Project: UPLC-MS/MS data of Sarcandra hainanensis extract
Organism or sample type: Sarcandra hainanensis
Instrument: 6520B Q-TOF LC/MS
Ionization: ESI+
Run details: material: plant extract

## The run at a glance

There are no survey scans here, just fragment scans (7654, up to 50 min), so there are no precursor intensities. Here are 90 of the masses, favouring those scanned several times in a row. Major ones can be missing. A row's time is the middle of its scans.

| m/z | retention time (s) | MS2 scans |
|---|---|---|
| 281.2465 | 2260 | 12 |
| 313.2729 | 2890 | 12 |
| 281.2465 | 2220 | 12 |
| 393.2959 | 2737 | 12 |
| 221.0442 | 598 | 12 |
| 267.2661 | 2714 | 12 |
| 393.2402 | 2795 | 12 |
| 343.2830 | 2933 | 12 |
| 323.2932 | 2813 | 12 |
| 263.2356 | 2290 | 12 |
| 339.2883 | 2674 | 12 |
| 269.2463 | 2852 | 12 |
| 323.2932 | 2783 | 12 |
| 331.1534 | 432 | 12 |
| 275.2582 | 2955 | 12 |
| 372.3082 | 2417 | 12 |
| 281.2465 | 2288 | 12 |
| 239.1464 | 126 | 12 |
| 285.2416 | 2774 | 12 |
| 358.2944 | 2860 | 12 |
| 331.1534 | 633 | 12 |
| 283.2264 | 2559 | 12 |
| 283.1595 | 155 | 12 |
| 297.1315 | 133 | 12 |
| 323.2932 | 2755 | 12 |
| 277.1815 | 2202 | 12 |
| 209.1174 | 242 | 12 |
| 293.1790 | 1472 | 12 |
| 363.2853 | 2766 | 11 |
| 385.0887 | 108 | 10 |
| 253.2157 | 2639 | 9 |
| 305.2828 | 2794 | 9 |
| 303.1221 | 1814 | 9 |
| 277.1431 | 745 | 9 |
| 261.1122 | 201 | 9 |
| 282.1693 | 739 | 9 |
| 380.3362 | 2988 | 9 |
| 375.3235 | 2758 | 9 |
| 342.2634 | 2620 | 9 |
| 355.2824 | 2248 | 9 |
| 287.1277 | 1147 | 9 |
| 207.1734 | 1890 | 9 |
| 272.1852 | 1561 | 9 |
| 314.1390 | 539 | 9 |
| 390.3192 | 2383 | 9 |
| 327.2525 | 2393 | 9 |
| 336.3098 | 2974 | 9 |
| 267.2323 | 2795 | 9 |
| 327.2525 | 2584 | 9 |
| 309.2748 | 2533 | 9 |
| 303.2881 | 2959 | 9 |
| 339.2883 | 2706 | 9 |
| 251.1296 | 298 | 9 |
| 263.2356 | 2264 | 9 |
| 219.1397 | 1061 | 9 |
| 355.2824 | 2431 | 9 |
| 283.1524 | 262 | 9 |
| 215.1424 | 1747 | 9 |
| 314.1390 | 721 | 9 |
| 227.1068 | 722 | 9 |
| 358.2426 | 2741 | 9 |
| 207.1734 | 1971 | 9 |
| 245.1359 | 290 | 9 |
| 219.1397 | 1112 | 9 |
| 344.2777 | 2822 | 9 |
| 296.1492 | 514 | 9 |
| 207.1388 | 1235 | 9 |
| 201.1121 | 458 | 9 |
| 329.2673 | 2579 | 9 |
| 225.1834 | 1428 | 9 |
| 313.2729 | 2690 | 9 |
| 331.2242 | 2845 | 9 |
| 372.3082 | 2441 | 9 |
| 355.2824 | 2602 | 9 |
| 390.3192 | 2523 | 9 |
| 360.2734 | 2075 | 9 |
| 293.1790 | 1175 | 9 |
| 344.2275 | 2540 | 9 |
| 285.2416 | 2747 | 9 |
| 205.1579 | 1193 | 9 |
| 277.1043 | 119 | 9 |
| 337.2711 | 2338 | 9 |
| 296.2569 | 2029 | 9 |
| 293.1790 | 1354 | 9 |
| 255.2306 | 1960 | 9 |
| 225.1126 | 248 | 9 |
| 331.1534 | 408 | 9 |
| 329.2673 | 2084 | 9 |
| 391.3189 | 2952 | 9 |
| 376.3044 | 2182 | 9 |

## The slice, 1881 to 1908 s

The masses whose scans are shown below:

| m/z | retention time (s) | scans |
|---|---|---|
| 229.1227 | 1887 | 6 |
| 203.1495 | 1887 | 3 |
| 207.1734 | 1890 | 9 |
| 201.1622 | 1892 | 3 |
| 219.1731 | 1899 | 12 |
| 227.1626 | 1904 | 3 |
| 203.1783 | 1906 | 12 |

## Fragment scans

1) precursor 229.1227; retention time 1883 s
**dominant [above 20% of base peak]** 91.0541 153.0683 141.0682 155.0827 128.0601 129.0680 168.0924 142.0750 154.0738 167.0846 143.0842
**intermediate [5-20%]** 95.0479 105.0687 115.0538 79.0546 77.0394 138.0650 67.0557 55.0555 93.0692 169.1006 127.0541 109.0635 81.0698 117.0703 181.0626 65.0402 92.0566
Neutral losses: C2H4O2 to 169.1006. Candidate ion formulas, none certain: C15H17O2+, score 0.54. Assuming C15H17O2+: assigned product ions: 181.0626 C13H9O+, 169.1006 C13H13+, 167.0846 C13H11+, 153.0683 C12H9+, 143.0842 C11H11+, 141.0682 C11H9+, 127.0541 C10H7+, 117.0703 C9H9+, 115.0538 C9H7+, 109.0635 C7H9O+, 105.0687 C8H9+, 95.0479 C6H7O+, 93.0692 C7H9+, 91.0541 C7H7+, 81.0698 C6H9+, 79.0546 C6H7+, 77.0394 C6H5+, 55.0555 C4H7+. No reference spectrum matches.

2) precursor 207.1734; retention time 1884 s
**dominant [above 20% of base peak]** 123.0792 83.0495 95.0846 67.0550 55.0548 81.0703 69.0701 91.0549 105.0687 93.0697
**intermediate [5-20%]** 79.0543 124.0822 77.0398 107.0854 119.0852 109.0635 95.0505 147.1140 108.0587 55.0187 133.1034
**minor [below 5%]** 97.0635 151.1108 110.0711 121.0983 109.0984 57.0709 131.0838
The ion is C14H23O+. Estimated probability 1.00.
Peaks:
  151.1108 C10H15O+ loss of C4H8
  123.0792 C8H11O+ loss of C6H12
  119.0852 C9H11+ loss of C5H12O
  109.0635 C7H9O+ loss of C7H14
  107.0854 C8H11+ loss of C6H12O
  105.0687 C8H9+ loss of C6H14O
  97.0635 C6H9O+ loss of C8H14
  95.0846 C7H11+ loss of C7H12O
  93.0697 C7H9+ loss of C7H14O
  91.0549 C7H7+ loss of C7H16O
  83.0495 C5H7O+ loss of C9H16
  81.0703 C6H9+ loss of C8H14O
  79.0543 C6H7+ loss of C8H16O
  69.0701 C5H9+ loss of C9H14O
  67.0550 C5H7+ loss of C9H16O
  55.0548 C4H7+ loss of C10H16O
  55.0187 C3H3O+ loss of C11H20

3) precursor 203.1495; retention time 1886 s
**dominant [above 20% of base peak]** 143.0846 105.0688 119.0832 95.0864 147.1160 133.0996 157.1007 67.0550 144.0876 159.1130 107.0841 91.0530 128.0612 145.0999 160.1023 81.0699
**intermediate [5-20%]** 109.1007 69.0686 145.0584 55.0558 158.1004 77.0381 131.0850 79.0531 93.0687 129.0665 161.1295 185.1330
Low-mass fragments fit 109.1007 C8H13+, 69.0686 C5H9+. No formula scored well. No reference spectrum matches.

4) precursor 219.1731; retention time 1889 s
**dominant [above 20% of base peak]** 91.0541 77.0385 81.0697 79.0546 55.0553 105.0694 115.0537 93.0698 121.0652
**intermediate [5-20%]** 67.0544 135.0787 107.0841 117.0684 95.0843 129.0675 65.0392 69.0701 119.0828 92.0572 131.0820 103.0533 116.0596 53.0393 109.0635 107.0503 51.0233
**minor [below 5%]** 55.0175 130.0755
The ion is C15H23O+. Estimated probability 1.00.
Peaks:
  135.0787 C9H11O+ loss of C6H12
  121.0652 C8H9O+ loss of C7H14
  117.0684 C9H9+ loss of C6H14O
  115.0537 C9H7+
  109.0635 C7H9O+ loss of C8H14
  107.0841 C8H11+ loss of C7H12O
  105.0694 C8H9+ loss of C7H14O
  103.0533 C8H7+ loss of C7H16O
  95.0843 C7H11+ loss of C8H12O
  93.0698 C7H9+ loss of C8H14O
  91.0541 C7H7+ loss of C8H16O
  81.0697 C6H9+ loss of C9H14O
  79.0546 C6H7+ loss of C9H16O
  77.0385 C6H5+ loss of C9H18O
  69.0701 C5H9+ loss of C10H14O
  67.0544 C5H7+ loss of C10H16O
  65.0392 C5H5+ loss of C10H18O
  55.0553 C4H7+ loss of C11H16O
  55.0175 C3H3O+ loss of C12H20
  53.0393 C4H5+ loss of C11H18O
  51.0233 C4H3+ loss of C11H20O

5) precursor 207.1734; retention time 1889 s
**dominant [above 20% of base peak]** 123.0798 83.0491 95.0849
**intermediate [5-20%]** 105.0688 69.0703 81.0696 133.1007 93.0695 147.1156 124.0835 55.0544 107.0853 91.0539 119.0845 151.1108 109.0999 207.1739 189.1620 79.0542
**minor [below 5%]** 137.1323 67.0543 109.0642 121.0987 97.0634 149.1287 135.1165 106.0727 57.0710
The ion is C14H23O+. Estimated probability 1.00.
Peaks:
  207.1739 C14H23O+ precursor
  189.1620 C14H21+ loss of H2O
  151.1108 C10H15O+ loss of C4H8
  147.1156 C11H15+ loss of C3H8O
  137.1323 C10H17+ loss of C4H6O
  123.0798 C8H11O+ loss of C6H12
  119.0845 C9H11+ loss of C5H12O
  109.0999 C8H13+ loss of C6H10O
  109.0642 C7H9O+ loss of C7H14
  107.0853 C8H11+ loss of C6H12O
  105.0688 C8H9+ loss of C6H14O
  95.0849 C7H11+ loss of C7H12O
  93.0695 C7H9+ loss of C7H14O
  91.0539 C7H7+ loss of C7H16O
  83.0491 C5H7O+ loss of C9H16
  81.0696 C6H9+ loss of C8H14O
  79.0542 C6H7+ loss of C8H16O
  69.0703 C5H9+ loss of C9H14O
  67.0543 C5H7+ loss of C9H16O
  55.0544 C4H7+ loss of C10H16O

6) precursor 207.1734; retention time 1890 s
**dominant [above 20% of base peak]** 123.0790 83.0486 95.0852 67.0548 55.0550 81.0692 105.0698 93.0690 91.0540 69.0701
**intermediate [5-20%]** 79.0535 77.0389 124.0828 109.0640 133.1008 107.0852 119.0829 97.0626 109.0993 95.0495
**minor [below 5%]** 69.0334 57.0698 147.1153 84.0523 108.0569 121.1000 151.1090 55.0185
The ion is C14H23O+. Estimated probability 1.00.
Peaks:
  147.1153 C11H15+ loss of C3H8O
  123.0790 C8H11O+ loss of C6H12
  109.0993 C8H13+ loss of C6H10O
  109.0640 C7H9O+ loss of C7H14
  107.0852 C8H11+ loss of C6H12O
  105.0698 C8H9+ loss of C6H14O
  95.0852 C7H11+ loss of C7H12O
  95.0495 C6H7O+ loss of C8H16
  93.0690 C7H9+ loss of C7H14O
  91.0540 C7H7+ loss of C7H16O
  83.0486 C5H7O+ loss of C9H16
  81.0692 C6H9+ loss of C8H14O
  79.0535 C6H7+ loss of C8H16O
  77.0389 C6H5+ loss of C8H18O
  69.0701 C5H9+ loss of C9H14O
  69.0334 C4H5O+ loss of C10H18
  67.0548 C5H7+ loss of C9H16O
  57.0698 C4H9+ loss of C10H14O
  55.0550 C4H7+ loss of C10H16O

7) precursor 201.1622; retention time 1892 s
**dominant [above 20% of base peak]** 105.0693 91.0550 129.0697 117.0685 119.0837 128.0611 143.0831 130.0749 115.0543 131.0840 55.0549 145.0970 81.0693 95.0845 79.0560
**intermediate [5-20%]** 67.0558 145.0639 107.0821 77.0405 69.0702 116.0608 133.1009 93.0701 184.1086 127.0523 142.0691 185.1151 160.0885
The ion is C15H21+. Estimated probability 0.96.
Peaks:
  119.0837 C9H11+ loss of C6H10
  117.0685 C9H9+ loss of C6H12
  115.0543 C9H7+ loss of C6H14
  105.0693 C8H9+ loss of C7H12
  95.0845 C7H11+ loss of C8H10
  93.0701 C7H9+ loss of C8H12
  91.0550 C7H7+ loss of C8H14
  81.0693 C6H9+ loss of C9H12
  69.0702 C5H9+ loss of C10H12
  55.0549 C4H7+ loss of C11H14

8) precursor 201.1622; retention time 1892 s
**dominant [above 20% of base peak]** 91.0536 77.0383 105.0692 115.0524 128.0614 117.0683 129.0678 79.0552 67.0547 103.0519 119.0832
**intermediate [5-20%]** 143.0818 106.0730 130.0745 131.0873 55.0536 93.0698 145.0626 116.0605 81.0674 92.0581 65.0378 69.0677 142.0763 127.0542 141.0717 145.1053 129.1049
The ion is C15H21+. Estimated probability 0.96.
Peaks:
  117.0683 C9H9+ loss of C6H12
  115.0524 C9H7+ loss of C6H14
  105.0692 C8H9+ loss of C7H12
  93.0698 C7H9+ loss of C8H12
  91.0536 C7H7+ loss of C8H14
  79.0552 C6H7+ loss of C9H14
  77.0383 C6H5+ loss of C9H16
  67.0547 C5H7+ loss of C10H14
  65.0378 C5H5+ loss of C10H16
  55.0536 C4H7+ loss of C11H14

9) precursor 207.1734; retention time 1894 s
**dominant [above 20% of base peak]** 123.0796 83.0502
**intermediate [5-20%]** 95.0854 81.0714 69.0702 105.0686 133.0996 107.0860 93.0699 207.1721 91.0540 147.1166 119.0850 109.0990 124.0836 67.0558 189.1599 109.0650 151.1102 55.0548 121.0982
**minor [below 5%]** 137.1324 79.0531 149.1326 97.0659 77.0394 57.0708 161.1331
The ion is C14H23O+. Estimated probability 1.00.
Peaks:
  207.1721 C14H23O+ precursor
  151.1102 C10H15O+ loss of C4H8
  147.1166 C11H15+ loss of C3H8O
  137.1324 C10H17+ loss of C4H6O
  123.0796 C8H11O+ loss of C6H12
  119.0850 C9H11+ loss of C5H12O
  109.0650 C7H9O+ loss of C7H14
  107.0860 C8H11+ loss of C6H12O
  105.0686 C8H9+ loss of C6H14O
  95.0854 C7H11+ loss of C7H12O
  93.0699 C7H9+ loss of C7H14O
  91.0540 C7H7+ loss of C7H16O
  83.0502 C5H7O+ loss of C9H16
  69.0702 C5H9+ loss of C9H14O
  55.0548 C4H7+ loss of C10H16O

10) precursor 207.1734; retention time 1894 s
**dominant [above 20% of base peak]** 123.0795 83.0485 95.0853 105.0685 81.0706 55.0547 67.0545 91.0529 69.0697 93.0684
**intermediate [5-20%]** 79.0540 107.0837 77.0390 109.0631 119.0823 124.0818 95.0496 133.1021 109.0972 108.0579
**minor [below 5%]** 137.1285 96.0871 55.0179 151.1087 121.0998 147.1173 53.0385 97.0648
The ion is C14H23O+. Estimated probability 1.00.
Peaks:
  123.0795 C8H11O+ loss of C6H12
  109.0631 C7H9O+ loss of C7H14
  107.0837 C8H11+ loss of C6H12O
  105.0685 C8H9+ loss of C6H14O
  95.0853 C7H11+ loss of C7H12O
  95.0496 C6H7O+ loss of C8H16
  93.0684 C7H9+ loss of C7H14O
  91.0529 C7H7+ loss of C7H16O
  83.0485 C5H7O+ loss of C9H16
  81.0706 C6H9+ loss of C8H14O
  79.0540 C6H7+ loss of C8H16O
  77.0390 C6H5+ loss of C8H18O
  69.0697 C5H9+ loss of C9H14O
  67.0545 C5H7+ loss of C9H16O
  55.0547 C4H7+ loss of C10H16O
  55.0179 C3H3O+ loss of C11H20

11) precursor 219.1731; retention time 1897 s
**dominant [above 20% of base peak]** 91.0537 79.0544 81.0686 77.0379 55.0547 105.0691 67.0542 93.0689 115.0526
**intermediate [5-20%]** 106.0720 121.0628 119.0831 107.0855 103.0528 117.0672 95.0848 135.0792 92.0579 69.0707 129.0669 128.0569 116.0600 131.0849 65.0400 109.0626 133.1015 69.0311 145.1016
The ion is C15H23O+. Estimated probability 1.00. Class: Prenol lipids.
Peaks:
  135.0792 C9H11O+ loss of C6H12
  121.0628 C8H9O+ loss of C7H14
  115.0526 C9H7+
  107.0855 C8H11+ loss of C7H12O
  105.0691 C8H9+ loss of C7H14O
  103.0528 C8H7+ loss of C7H16O
  95.0848 C7H11+ loss of C8H12O
  93.0689 C7H9+ loss of C8H14O
  91.0537 C7H7+ loss of C8H16O
  81.0686 C6H9+ loss of C9H14O
  79.0544 C6H7+ loss of C9H16O
  77.0379 C6H5+ loss of C9H18O
  69.0707 C5H9+ loss of C10H14O
  67.0542 C5H7+ loss of C10H16O
  55.0547 C4H7+ loss of C11H16O

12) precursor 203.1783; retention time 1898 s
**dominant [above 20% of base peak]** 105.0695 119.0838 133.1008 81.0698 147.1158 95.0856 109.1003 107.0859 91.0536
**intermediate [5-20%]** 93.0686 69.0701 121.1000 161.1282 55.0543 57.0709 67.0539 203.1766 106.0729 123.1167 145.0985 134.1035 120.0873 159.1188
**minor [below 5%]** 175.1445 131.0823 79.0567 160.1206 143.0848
The ion is C15H23+. Estimated probability 1.00.
Peaks:
  203.1766 C15H23+ precursor
  147.1158 C11H15+ loss of C4H8
  123.1167 C9H15+ loss of C6H8
  119.0838 C9H11+ loss of C6H12
  109.1003 C8H13+ loss of C7H10
  107.0859 C8H11+ loss of C7H12
  105.0695 C8H9+ loss of C7H14
  95.0856 C7H11+ loss of C8H12
  93.0686 C7H9+ loss of C8H14
  91.0536 C7H7+ loss of C8H16
  81.0698 C6H9+ loss of C9H14
  69.0701 C5H9+ loss of C10H14
  67.0539 C5H7+ loss of C10H16
  57.0709 C4H9+ loss of C11H14
  55.0543 C4H7+ loss of C11H16

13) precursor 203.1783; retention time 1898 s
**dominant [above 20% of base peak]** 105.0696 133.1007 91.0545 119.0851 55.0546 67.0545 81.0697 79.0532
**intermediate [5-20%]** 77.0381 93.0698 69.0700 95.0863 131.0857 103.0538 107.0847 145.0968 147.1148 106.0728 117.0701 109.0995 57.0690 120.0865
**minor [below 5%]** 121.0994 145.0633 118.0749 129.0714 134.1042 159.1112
The ion is C15H23+. Estimated probability 1.00.
Peaks:
  147.1148 C11H15+ loss of C4H8
  119.0851 C9H11+ loss of C6H12
  117.0701 C9H9+ loss of C6H14
  109.0995 C8H13+ loss of C7H10
  107.0847 C8H11+ loss of C7H12
  105.0696 C8H9+ loss of C7H14
  103.0538 C8H7+ loss of C7H16
  95.0863 C7H11+ loss of C8H12
  93.0698 C7H9+ loss of C8H14
  91.0545 C7H7+ loss of C8H16
  81.0697 C6H9+ loss of C9H14
  79.0532 C6H7+ loss of C9H16
  77.0381 C6H5+ loss of C9H18
  69.0700 C5H9+ loss of C10H14
  67.0545 C5H7+ loss of C10H16
  57.0690 C4H9+ loss of C11H14
  55.0546 C4H7+ loss of C11H16

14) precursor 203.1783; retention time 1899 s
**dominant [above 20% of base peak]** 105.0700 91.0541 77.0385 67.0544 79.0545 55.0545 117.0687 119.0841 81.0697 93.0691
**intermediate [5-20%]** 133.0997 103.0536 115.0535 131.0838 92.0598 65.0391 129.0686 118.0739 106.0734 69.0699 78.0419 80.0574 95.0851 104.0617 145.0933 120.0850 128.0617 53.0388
The ion is C15H23+. Estimated probability 1.00.
Peaks:
  119.0841 C9H11+ loss of C6H12
  117.0687 C9H9+ loss of C6H14
  105.0700 C8H9+ loss of C7H14
  103.0536 C8H7+ loss of C7H16
  95.0851 C7H11+ loss of C8H12
  93.0691 C7H9+ loss of C8H14
  91.0541 C7H7+ loss of C8H16
  81.0697 C6H9+ loss of C9H14
  79.0545 C6H7+ loss of C9H16
  77.0385 C6H5+ loss of C9H18
  69.0699 C5H9+ loss of C10H14
  67.0544 C5H7+ loss of C10H16
  65.0391 C5H5+ loss of C10H18
  55.0545 C4H7+ loss of C11H16
  53.0388 C4H5+ loss of C11H18

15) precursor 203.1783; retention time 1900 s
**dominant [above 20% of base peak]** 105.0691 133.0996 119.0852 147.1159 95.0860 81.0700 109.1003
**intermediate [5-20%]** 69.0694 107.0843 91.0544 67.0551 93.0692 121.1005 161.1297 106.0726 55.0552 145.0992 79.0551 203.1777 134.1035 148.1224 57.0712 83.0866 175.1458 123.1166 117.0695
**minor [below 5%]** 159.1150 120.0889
The ion is C15H23+. Estimated probability 1.00.
Peaks:
  203.1777 C15H23+ precursor
  175.1458 C13H19+ loss of C2H4
  159.1150 C12H15+ loss of C3H8
  147.1159 C11H15+ loss of C4H8
  123.1166 C9H15+ loss of C6H8
  119.0852 C9H11+ loss of C6H12
  117.0695 C9H9+ loss of C6H14
  109.1003 C8H13+ loss of C7H10
  107.0843 C8H11+ loss of C7H12
  105.0691 C8H9+ loss of C7H14
  95.0860 C7H11+ loss of C8H12
  93.0692 C7H9+ loss of C8H14
  91.0544 C7H7+ loss of C8H16
  83.0866 C6H11+ loss of C9H12
  81.0700 C6H9+ loss of C9H14
  79.0551 C6H7+ loss of C9H16
  69.0694 C5H9+ loss of C10H14
  67.0551 C5H7+ loss of C10H16
  55.0552 C4H7+ loss of C11H16

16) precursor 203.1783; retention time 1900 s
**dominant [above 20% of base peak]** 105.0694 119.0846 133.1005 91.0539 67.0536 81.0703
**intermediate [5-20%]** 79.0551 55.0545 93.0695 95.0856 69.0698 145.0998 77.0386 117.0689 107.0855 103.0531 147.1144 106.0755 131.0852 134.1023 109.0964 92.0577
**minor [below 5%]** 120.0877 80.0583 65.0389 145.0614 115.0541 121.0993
The ion is C15H23+. Estimated probability 1.00.
Peaks:
  119.0846 C9H11+ loss of C6H12
  117.0689 C9H9+ loss of C6H14
  107.0855 C8H11+ loss of C7H12
  105.0694 C8H9+ loss of C7H14
  103.0531 C8H7+ loss of C7H16
  95.0856 C7H11+ loss of C8H12
  93.0695 C7H9+ loss of C8H14
  91.0539 C7H7+ loss of C8H16
  81.0703 C6H9+ loss of C9H14
  79.0551 C6H7+ loss of C9H16
  77.0386 C6H5+ loss of C9H18
  69.0698 C5H9+ loss of C10H14
  67.0536 C5H7+ loss of C10H16
  55.0545 C4H7+ loss of C11H16

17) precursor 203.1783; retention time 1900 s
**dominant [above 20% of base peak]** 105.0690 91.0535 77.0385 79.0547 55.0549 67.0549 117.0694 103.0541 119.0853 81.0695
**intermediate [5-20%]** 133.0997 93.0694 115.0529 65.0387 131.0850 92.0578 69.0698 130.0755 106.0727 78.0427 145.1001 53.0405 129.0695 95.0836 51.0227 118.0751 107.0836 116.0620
The ion is C15H23+. Estimated probability 1.00.
Peaks:
  119.0853 C9H11+ loss of C6H12
  117.0694 C9H9+ loss of C6H14
  107.0836 C8H11+ loss of C7H12
  105.0690 C8H9+ loss of C7H14
  103.0541 C8H7+ loss of C7H16
  95.0836 C7H11+ loss of C8H12
  93.0694 C7H9+ loss of C8H14
  91.0535 C7H7+ loss of C8H16
  81.0695 C6H9+ loss of C9H14
  79.0547 C6H7+ loss of C9H16
  77.0385 C6H5+ loss of C9H18
  69.0698 C5H9+ loss of C10H14
  67.0549 C5H7+ loss of C10H16
  65.0387 C5H5+ loss of C10H18
  55.0549 C4H7+ loss of C11H16
  51.0227 C4H3+ loss of C11H20

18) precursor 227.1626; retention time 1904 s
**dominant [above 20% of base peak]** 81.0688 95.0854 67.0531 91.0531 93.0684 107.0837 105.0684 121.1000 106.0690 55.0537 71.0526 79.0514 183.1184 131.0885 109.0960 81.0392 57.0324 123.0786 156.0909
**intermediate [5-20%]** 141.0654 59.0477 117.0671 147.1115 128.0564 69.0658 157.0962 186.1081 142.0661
The ion is C13H23O3+. Estimated probability 0.98.
Peaks:
  123.0786 C8H11O+ loss of C5H12O2
  107.0837 C8H11+ loss of C5H12O3
  105.0684 C8H9+
  95.0854 C7H11+ loss of C6H12O3
  93.0684 C7H9+ loss of C6H14O3
  91.0531 C7H7+
  81.0688 C6H9+ loss of C7H14O3
  67.0531 C5H7+ loss of C8H16O3
  59.0477 C3H7O+ loss of C10H16O2
  57.0324 C3H5O+ loss of C10H18O2
  55.0537 C4H7+ loss of C9H16O3

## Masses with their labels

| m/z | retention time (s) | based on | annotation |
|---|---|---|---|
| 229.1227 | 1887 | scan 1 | unlabelled |
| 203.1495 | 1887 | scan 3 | unlabelled |
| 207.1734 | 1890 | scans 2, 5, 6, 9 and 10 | C14H23O+ |
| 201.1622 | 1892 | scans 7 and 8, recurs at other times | C15H21+ (perhaps background, or a peak's tail) |
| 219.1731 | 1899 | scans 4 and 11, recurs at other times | C15H23O+ (perhaps background, or a peak's tail) |
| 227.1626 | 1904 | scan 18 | C13H23O3+ |
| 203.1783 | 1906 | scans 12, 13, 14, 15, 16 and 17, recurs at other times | C15H23+ (perhaps background, or a peak's tail) |